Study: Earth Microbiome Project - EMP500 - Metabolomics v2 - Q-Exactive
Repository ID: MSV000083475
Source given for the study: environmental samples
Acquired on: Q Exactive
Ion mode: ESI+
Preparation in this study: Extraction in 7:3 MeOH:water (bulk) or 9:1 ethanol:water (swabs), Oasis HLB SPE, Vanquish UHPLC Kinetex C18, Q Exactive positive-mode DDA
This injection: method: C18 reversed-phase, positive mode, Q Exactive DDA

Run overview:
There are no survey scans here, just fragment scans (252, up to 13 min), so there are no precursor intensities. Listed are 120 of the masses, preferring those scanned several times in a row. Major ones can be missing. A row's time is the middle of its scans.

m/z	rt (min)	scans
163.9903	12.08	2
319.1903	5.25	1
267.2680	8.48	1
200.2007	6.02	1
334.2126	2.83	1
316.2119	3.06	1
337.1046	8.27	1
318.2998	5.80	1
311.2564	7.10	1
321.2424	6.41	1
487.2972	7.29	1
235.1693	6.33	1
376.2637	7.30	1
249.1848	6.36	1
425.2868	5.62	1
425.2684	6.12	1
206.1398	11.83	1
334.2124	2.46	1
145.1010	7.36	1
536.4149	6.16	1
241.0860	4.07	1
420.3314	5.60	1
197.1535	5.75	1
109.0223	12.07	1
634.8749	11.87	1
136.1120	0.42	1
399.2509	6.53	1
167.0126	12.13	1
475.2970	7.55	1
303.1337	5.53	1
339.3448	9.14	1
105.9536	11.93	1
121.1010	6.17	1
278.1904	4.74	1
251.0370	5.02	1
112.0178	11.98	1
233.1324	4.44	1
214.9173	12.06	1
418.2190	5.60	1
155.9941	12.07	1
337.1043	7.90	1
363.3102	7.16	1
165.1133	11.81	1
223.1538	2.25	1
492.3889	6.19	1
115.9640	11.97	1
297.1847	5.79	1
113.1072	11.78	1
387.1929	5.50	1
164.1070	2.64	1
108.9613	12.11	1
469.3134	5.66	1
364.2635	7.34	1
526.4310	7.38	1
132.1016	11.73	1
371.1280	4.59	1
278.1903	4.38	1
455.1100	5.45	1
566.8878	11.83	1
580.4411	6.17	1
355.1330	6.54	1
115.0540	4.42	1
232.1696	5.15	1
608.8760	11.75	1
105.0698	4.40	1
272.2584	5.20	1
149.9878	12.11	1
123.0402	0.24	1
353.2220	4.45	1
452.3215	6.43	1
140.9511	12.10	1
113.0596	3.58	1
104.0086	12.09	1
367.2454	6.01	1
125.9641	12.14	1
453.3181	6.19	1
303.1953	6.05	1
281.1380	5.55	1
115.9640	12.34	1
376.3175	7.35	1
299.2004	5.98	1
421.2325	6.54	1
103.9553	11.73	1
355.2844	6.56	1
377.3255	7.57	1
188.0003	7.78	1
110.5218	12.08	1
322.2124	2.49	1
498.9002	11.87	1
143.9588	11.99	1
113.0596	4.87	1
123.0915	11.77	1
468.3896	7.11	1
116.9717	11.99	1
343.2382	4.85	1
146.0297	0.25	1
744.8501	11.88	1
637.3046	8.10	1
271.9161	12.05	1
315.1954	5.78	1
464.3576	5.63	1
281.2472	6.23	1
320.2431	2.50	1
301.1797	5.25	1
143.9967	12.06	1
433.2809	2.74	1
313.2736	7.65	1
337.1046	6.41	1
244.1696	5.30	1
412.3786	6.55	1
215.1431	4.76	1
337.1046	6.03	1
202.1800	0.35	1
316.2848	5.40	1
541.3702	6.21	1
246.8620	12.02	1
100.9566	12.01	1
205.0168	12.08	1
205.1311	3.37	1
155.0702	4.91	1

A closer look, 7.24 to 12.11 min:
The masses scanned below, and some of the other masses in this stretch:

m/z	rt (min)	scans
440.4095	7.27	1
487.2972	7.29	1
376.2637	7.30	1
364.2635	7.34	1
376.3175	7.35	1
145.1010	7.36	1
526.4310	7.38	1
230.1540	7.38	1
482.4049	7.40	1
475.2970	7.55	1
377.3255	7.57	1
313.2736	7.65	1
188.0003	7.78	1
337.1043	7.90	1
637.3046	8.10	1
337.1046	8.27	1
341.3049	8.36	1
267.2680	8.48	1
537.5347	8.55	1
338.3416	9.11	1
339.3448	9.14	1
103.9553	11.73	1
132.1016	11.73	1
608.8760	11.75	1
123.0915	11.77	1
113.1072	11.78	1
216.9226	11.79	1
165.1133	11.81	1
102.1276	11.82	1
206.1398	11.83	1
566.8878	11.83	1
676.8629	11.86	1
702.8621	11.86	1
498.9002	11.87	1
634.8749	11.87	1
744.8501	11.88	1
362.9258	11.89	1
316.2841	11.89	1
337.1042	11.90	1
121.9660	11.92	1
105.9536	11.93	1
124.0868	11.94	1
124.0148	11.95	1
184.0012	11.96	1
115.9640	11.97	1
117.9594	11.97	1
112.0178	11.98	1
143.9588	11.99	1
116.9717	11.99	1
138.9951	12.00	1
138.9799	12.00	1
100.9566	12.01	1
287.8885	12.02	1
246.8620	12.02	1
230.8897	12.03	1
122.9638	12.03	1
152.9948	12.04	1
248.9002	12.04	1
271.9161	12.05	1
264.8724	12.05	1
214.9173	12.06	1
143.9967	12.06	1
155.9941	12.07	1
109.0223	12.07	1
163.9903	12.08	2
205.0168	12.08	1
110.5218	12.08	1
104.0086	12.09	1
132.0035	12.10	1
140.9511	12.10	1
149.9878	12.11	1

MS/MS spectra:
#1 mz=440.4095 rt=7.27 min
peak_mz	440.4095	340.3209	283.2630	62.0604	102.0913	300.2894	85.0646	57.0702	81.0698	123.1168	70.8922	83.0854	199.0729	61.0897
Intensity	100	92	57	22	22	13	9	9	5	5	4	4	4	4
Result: C27H54NO3+; most likely C27H53NO3 as [M+H]+. No structure assigned. Likely class: Fatty Acyls.
Assigned peaks: m/z 57.0702 C4H9+ | m/z 62.0604 C2H8NO+ | m/z 81.0698 C6H9+ | m/z 83.0854 C6H11+ | m/z 85.0646 C5H9O+ | m/z 102.0913 C5H12NO+ | m/z 123.1168 C9H15+ | m/z 283.2630 C18H35O2+ | m/z 300.2894 C18H38NO2+ | m/z 340.3209 C21H42NO2+ | m/z 440.4095 C27H54NO3+ (precursor)
Chance of each structure for C27H53NO3 [M+H]+: 20% CCCCCCCCCCCCCCCC(=O)OCCN1C(C)(C)CC(O)CC1(C)C (in silico) | 80% not listed

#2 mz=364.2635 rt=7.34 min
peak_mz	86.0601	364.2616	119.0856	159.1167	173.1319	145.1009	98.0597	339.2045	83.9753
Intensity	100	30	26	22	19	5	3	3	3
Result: Ion formula C25H34NO+; adduct and structure open.
Assigned peaks: m/z 86.0601 C4H8NO+ | m/z 119.0856 C9H11+ | m/z 145.1009 C11H13+ | m/z 159.1167 C12H15+ | m/z 173.1319 C13H17+ | m/z 364.2616 C25H34NO+ (precursor)

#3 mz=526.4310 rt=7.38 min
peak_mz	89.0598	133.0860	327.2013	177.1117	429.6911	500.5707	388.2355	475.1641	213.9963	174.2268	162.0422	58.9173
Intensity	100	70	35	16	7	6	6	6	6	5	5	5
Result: C27H60NO8+; most likely C27H56O8 as [M+NH4]+. No structure assigned. Likely class: Organooxygen compounds.
Assigned peaks: m/z 327.2013 C14H31O8+
Chance of each structure for C27H56O8 [M+NH4]+: 19% CCCCCCCCCCCCCOCCOCCOCCOCCOCCOCCOCCO | 10% CCCCCCCCCCCC(C)OCCOCCOCCOCCOCCOCCOCCO (in silico) | 71% not listed

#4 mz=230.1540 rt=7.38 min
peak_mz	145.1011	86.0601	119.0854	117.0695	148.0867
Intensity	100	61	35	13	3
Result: Ion formula C15H20NO+; adduct and structure open.
Assigned peaks: m/z 86.0601 C4H8NO+ | m/z 117.0695 C9H9+ | m/z 119.0854 C9H11+ | m/z 145.1011 C11H13+ loss of C4H7NO

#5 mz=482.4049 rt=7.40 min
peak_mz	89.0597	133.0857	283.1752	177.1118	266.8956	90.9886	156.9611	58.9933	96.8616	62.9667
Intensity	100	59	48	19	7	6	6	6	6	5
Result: C25H56NO7+; most likely C25H52O7 as [M+NH4]+. No structure assigned.
Assigned peaks: m/z 283.1752 C12H27O7+
Chance of each structure for C25H52O7 [M+NH4]+: 28% CCCCCCCCCCCCCOCCOCCOCCOCCOCCOCCO | 6% CCCCCCCCCCCC(C)OCCOCCOCCOCCOCCOCCO (in silico) | 66% not listed

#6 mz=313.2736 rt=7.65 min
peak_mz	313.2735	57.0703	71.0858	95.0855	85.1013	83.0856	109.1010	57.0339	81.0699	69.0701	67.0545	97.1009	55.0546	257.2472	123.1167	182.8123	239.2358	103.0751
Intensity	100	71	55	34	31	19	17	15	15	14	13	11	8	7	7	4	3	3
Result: Ion formula C19H37O3+; adduct and structure open. Likely class: Glycerolipids.
Assigned peaks: m/z 55.0546 C4H7+ | m/z 57.0339 C3H5O+ | m/z 57.0703 C4H9+ | m/z 67.0545 C5H7+ | m/z 69.0701 C5H9+ | m/z 71.0858 C5H11+ | m/z 81.0699 C6H9+ | m/z 83.0856 C6H11+ | m/z 85.1013 C6H13+ | m/z 95.0855 C7H11+ | m/z 97.1009 C7H13+ | m/z 103.0751 C5H11O2+ | m/z 109.1010 C8H13+ | m/z 123.1167 C9H15+ | m/z 257.2472 C16H33O2+ loss of C3H4O | m/z 313.2735 C19H37O3+ (precursor)

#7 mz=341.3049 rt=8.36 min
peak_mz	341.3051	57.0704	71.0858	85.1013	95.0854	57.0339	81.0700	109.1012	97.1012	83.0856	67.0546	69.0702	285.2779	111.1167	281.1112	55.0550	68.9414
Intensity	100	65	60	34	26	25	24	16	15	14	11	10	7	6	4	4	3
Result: Ion formula C21H41O3+; adduct and structure open. Likely class: Glycerolipids.
Assigned peaks: m/z 55.0550 C4H7+ | m/z 57.0339 C3H5O+ | m/z 57.0704 C4H9+ | m/z 67.0546 C5H7+ | m/z 69.0702 C5H9+ | m/z 71.0858 C5H11+ | m/z 81.0700 C6H9+ | m/z 83.0856 C6H11+ | m/z 85.1013 C6H13+ | m/z 95.0854 C7H11+ | m/z 97.1012 C7H13+ | m/z 109.1012 C8H13+ | m/z 111.1167 C8H15+ | m/z 285.2779 C18H37O2+ loss of C3H4O | m/z 341.3051 C21H41O3+ (precursor)

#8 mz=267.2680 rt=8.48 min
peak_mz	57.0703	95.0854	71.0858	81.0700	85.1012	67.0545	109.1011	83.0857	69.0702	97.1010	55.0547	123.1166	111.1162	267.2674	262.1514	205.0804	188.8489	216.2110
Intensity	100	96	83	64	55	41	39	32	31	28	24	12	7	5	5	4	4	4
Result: Ion formula C18H35O+; adduct and structure open.
Assigned peaks: m/z 55.0547 C4H7+ | m/z 57.0703 C4H9+ | m/z 67.0545 C5H7+ | m/z 69.0702 C5H9+ | m/z 71.0858 C5H11+ | m/z 81.0700 C6H9+ | m/z 83.0857 C6H11+ | m/z 85.1012 C6H13+ | m/z 95.0854 C7H11+ | m/z 97.1010 C7H13+ | m/z 109.1011 C8H13+ | m/z 111.1162 C8H15+ | m/z 123.1166 C9H15+ | m/z 267.2674 C18H35O+ (precursor)

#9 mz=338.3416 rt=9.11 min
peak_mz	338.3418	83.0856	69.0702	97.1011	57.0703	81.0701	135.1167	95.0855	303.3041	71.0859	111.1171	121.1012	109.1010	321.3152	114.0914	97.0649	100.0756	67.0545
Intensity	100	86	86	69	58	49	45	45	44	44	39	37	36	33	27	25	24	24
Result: Lipid FA 22:1 amide (C22H43NO, [M+H]+), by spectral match.
Assigned peaks: m/z 57.0703 C4H9+ | m/z 67.0545 C5H7+ | m/z 69.0702 C5H9+ | m/z 71.0859 C5H11+ | m/z 81.0701 C6H9+ | m/z 83.0856 C6H11+ | m/z 95.0855 C7H11+ | m/z 97.0649 C6H9O+ | m/z 97.1011 C7H13+ | m/z 100.0756 C5H10NO+ | m/z 109.1010 C8H13+ | m/z 111.1171 C8H15+ | m/z 114.0914 C6H12NO+ | m/z 121.1012 C9H13+ | m/z 135.1167 C10H15+ | m/z 303.3041 C22H39+ loss of H2O + NH3 | m/z 321.3152 C22H41O+ loss of NH3 | m/z 338.3418 C22H44NO+ (precursor)

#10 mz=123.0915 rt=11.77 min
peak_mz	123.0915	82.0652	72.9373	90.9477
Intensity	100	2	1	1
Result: Ion formula C7H11N2+; adduct and structure open.
Assigned peaks: m/z 82.0652 C5H8N+ loss of C2H3N | m/z 123.0915 C7H11N2+ (precursor)

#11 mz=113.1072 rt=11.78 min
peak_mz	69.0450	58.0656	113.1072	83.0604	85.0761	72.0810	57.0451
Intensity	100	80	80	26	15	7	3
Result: C6H13N2+; most likely C6H12N2 as [M+H]+. No structure assigned. Likely class: Organonitrogen compounds.
Assigned peaks: m/z 58.0656 C3H8N+ loss of C3H5N | m/z 69.0450 C3H5N2+ loss of C3H8 | m/z 72.0810 C4H10N+ loss of C2H3N | m/z 83.0604 C4H7N2+ loss of C2H6 | m/z 85.0761 C4H9N2+ loss of C2H4 | m/z 113.1072 C6H13N2+ (precursor)
Chance of each structure for C6H13N2 [M]+: 15% cyanomethyl-ethyl-dimethylazanium, CC[N+](C)(C)CC#N | 85% not listed

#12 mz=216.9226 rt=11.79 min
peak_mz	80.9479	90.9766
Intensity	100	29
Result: Probably not a sample metabolite as such: salt cluster ion, C2H2O4ClNa4+.

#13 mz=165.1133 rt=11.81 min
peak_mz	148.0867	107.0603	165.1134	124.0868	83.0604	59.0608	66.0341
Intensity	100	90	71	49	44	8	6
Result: Ion formula C8H13N4+; adduct and structure open.
Assigned peaks: m/z 59.0608 C2H7N2+ | m/z 66.0341 C4H4N+ loss of C4H9N3 | m/z 83.0604 C4H7N2+ loss of C4H6N2 | m/z 107.0603 C6H7N2+ loss of C2H6N2 | m/z 124.0868 C6H10N3+ loss of C2H3N | m/z 148.0867 C8H10N3+ loss of NH3 | m/z 165.1134 C8H13N4+ (precursor)

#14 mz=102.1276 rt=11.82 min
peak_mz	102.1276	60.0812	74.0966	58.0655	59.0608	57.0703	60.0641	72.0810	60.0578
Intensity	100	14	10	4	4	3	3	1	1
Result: Ion formula C6H16N+; adduct and structure open.
Assigned peaks: m/z 57.0703 C4H9+ loss of C2H7N | m/z 58.0655 C3H8N+ loss of C3H8 | m/z 60.0812 C3H10N+ loss of C3H6 | m/z 72.0810 C4H10N+ loss of C2H6 | m/z 74.0966 C4H12N+ loss of C2H4 | m/z 102.1276 C6H16N+ (precursor)

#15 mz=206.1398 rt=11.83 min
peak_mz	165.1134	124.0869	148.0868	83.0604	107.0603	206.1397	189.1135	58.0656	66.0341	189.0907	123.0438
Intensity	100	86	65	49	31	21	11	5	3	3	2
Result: Ion formula C10H16N5+; adduct and structure open.
Assigned peaks: m/z 58.0656 C3H8N+ | m/z 83.0604 C4H7N2+ | m/z 107.0603 C6H7N2+ loss of C4H9N3 | m/z 124.0869 C6H10N3+ loss of C4H6N2 | m/z 148.0868 C8H10N3+ loss of C2H6N2 | m/z 165.1134 C8H13N4+ loss of C2H3N | m/z 189.1135 C10H13N4+ loss of NH3 | m/z 206.1397 C10H16N5+ (precursor)

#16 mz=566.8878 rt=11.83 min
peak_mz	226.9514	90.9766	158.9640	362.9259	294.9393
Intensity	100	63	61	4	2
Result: Reads as salt cluster ion.

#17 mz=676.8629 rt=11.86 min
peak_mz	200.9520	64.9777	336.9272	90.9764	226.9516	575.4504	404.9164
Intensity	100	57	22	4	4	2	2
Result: Reads as inorganic or metal-containing ion.

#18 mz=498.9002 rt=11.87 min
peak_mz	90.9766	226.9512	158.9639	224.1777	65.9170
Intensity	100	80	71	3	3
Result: Reads as salt cluster ion.

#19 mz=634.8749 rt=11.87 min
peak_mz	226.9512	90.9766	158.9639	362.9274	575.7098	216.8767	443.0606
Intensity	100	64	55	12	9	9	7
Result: Reads as salt cluster ion.

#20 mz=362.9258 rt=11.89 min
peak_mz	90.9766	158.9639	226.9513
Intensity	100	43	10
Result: Reads as salt cluster ion.

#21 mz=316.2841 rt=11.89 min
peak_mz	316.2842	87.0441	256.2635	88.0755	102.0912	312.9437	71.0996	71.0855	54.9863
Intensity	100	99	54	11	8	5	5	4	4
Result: Tentatively 2-[dodecyl(2-hydroxyethyl)amino]ethyl acetate, CCCCCCCCCCCCN(CCO)CCOC(C)=O or a related isomer (C18H37NO3, [M+H]+).
Assigned peaks: m/z 71.0855 C5H11+ | m/z 87.0441 C4H7O2+ | m/z 88.0755 C4H10NO+ | m/z 102.0912 C5H12NO+ | m/z 256.2635 C16H34NO+ loss of C2H4O2 | m/z 316.2842 C18H38NO3+ (precursor)
Chance of each structure for C18H37NO3 [M+H]+: 36% 2-[dodecyl(2-hydroxyethyl)amino]ethyl acetate, CCCCCCCCCCCCN(CCO)CCOC(C)=O | 64% not listed

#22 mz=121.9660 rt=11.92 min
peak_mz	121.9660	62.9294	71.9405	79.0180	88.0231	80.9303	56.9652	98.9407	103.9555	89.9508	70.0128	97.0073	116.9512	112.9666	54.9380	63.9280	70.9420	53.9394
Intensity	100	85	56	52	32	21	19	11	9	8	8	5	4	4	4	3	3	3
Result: Reads as inorganic or metal-containing ion.

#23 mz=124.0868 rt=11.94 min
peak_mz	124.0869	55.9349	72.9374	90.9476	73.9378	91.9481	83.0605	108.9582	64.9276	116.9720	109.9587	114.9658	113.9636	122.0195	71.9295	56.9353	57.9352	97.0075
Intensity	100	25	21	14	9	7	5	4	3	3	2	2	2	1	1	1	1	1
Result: Reads as inorganic or metal-containing ion.

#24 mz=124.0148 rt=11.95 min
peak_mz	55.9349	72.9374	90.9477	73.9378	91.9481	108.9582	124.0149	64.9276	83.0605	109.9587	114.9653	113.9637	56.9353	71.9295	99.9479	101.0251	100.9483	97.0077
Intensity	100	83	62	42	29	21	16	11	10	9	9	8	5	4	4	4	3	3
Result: Reads as inorganic or metal-containing ion.

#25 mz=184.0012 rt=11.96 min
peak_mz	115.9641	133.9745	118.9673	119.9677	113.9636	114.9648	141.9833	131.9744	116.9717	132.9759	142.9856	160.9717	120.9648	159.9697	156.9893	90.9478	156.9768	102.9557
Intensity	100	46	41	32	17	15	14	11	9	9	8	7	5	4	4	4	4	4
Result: Reads as inorganic or metal-containing ion.

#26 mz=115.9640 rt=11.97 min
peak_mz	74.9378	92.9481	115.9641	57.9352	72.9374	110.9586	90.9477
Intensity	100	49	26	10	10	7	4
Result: Reads as inorganic or metal-containing ion.

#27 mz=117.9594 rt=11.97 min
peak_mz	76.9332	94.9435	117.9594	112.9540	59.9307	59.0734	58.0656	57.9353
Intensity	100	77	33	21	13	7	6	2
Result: Reads as inorganic or metal-containing ion.

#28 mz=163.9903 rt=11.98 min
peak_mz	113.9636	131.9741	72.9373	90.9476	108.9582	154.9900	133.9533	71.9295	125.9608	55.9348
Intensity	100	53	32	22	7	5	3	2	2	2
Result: Reads as inorganic or metal-containing ion.

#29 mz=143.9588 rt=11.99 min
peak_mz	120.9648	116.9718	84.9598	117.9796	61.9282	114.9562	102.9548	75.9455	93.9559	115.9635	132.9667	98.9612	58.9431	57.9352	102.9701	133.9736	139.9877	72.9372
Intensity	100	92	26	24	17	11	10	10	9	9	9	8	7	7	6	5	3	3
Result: Reads as inorganic or metal-containing ion.

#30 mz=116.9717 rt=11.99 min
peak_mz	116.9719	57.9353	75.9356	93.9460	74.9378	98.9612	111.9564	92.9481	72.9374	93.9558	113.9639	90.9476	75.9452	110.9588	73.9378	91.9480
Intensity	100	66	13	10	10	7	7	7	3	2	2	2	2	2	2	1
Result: Reads as inorganic or metal-containing ion.

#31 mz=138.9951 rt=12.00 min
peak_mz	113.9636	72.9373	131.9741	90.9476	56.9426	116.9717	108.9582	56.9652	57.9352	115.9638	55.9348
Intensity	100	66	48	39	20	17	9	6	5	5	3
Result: Reads as inorganic or metal-containing ion.

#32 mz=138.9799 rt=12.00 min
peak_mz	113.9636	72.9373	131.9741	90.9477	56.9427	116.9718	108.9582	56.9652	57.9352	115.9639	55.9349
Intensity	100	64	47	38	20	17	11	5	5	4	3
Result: Reads as inorganic or metal-containing ion.

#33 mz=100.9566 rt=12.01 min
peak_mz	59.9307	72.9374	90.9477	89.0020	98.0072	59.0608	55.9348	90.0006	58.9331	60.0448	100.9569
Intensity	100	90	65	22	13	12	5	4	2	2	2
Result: Reads as inorganic or metal-containing ion.

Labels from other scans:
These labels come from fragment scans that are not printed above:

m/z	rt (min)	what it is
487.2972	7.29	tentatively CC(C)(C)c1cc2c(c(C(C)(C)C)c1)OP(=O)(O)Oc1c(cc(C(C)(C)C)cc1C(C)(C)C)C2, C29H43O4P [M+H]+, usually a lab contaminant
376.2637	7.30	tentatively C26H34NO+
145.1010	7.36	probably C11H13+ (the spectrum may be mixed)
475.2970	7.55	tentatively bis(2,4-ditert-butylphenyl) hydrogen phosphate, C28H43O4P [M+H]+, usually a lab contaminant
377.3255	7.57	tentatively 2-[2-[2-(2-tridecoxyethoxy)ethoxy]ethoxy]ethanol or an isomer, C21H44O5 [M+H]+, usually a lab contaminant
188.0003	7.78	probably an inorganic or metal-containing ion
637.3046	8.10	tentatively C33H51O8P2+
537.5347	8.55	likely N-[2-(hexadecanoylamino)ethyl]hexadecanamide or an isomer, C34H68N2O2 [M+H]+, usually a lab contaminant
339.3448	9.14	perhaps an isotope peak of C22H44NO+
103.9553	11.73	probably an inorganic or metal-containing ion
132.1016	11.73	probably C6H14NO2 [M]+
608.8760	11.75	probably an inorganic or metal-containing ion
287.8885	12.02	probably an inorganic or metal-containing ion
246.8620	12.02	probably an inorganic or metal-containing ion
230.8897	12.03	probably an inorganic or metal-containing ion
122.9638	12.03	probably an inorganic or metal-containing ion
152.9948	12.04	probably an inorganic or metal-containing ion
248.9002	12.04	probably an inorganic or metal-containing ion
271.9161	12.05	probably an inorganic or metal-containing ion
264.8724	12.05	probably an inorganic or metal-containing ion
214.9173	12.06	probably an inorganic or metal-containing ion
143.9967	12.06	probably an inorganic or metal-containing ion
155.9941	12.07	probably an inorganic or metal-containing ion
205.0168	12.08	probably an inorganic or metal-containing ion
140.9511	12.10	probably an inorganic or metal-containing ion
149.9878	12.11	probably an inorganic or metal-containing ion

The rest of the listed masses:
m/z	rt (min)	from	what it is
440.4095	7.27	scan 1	probably C27H53NO3 [M+H]+
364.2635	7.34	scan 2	C25H34NO+
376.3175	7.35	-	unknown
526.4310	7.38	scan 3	probably C27H56O8 [M+NH4]+
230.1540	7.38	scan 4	C15H20NO+
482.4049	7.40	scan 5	probably C25H52O7 [M+NH4]+
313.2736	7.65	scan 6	C19H37O3+
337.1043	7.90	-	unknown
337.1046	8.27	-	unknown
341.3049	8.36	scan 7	C21H41O3+
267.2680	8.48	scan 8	C18H35O+
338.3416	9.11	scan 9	putatively FA 22:1 amide, C22H43NO [M+H]+, usually a lab contaminant
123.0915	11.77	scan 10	C7H11N2+
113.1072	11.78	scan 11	probably C6H12N2 [M+H]+
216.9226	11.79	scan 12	probably a salt cluster ion
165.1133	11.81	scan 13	C8H13N4+
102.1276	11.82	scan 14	C6H16N+
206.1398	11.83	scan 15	C10H16N5+
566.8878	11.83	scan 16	probably a salt cluster ion
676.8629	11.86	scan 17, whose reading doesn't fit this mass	unknown
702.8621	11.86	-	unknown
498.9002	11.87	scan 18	probably a salt cluster ion
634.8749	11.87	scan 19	probably a salt cluster ion
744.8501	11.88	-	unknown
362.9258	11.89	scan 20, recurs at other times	probably a salt cluster ion (perhaps background, or a peak's tail)
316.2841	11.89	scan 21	tentatively 2-[dodecyl(2-hydroxyethyl)amino]ethyl acetate or an isomer, C18H37NO3 [M+H]+, usually a lab contaminant
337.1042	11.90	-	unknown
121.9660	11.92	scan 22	probably an inorganic or metal-containing ion
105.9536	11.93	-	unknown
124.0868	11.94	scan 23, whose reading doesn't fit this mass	unknown
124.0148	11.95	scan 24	probably an inorganic or metal-containing ion
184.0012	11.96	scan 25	probably an inorganic or metal-containing ion
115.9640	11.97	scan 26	probably an inorganic or metal-containing ion
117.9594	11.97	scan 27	probably an inorganic or metal-containing ion
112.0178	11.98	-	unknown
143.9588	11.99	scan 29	probably an inorganic or metal-containing ion
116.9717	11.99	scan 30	probably an inorganic or metal-containing ion
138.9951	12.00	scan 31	probably an inorganic or metal-containing ion
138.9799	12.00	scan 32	probably an inorganic or metal-containing ion
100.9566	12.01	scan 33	probably an inorganic or metal-containing ion
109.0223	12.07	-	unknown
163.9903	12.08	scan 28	probably an inorganic or metal-containing ion
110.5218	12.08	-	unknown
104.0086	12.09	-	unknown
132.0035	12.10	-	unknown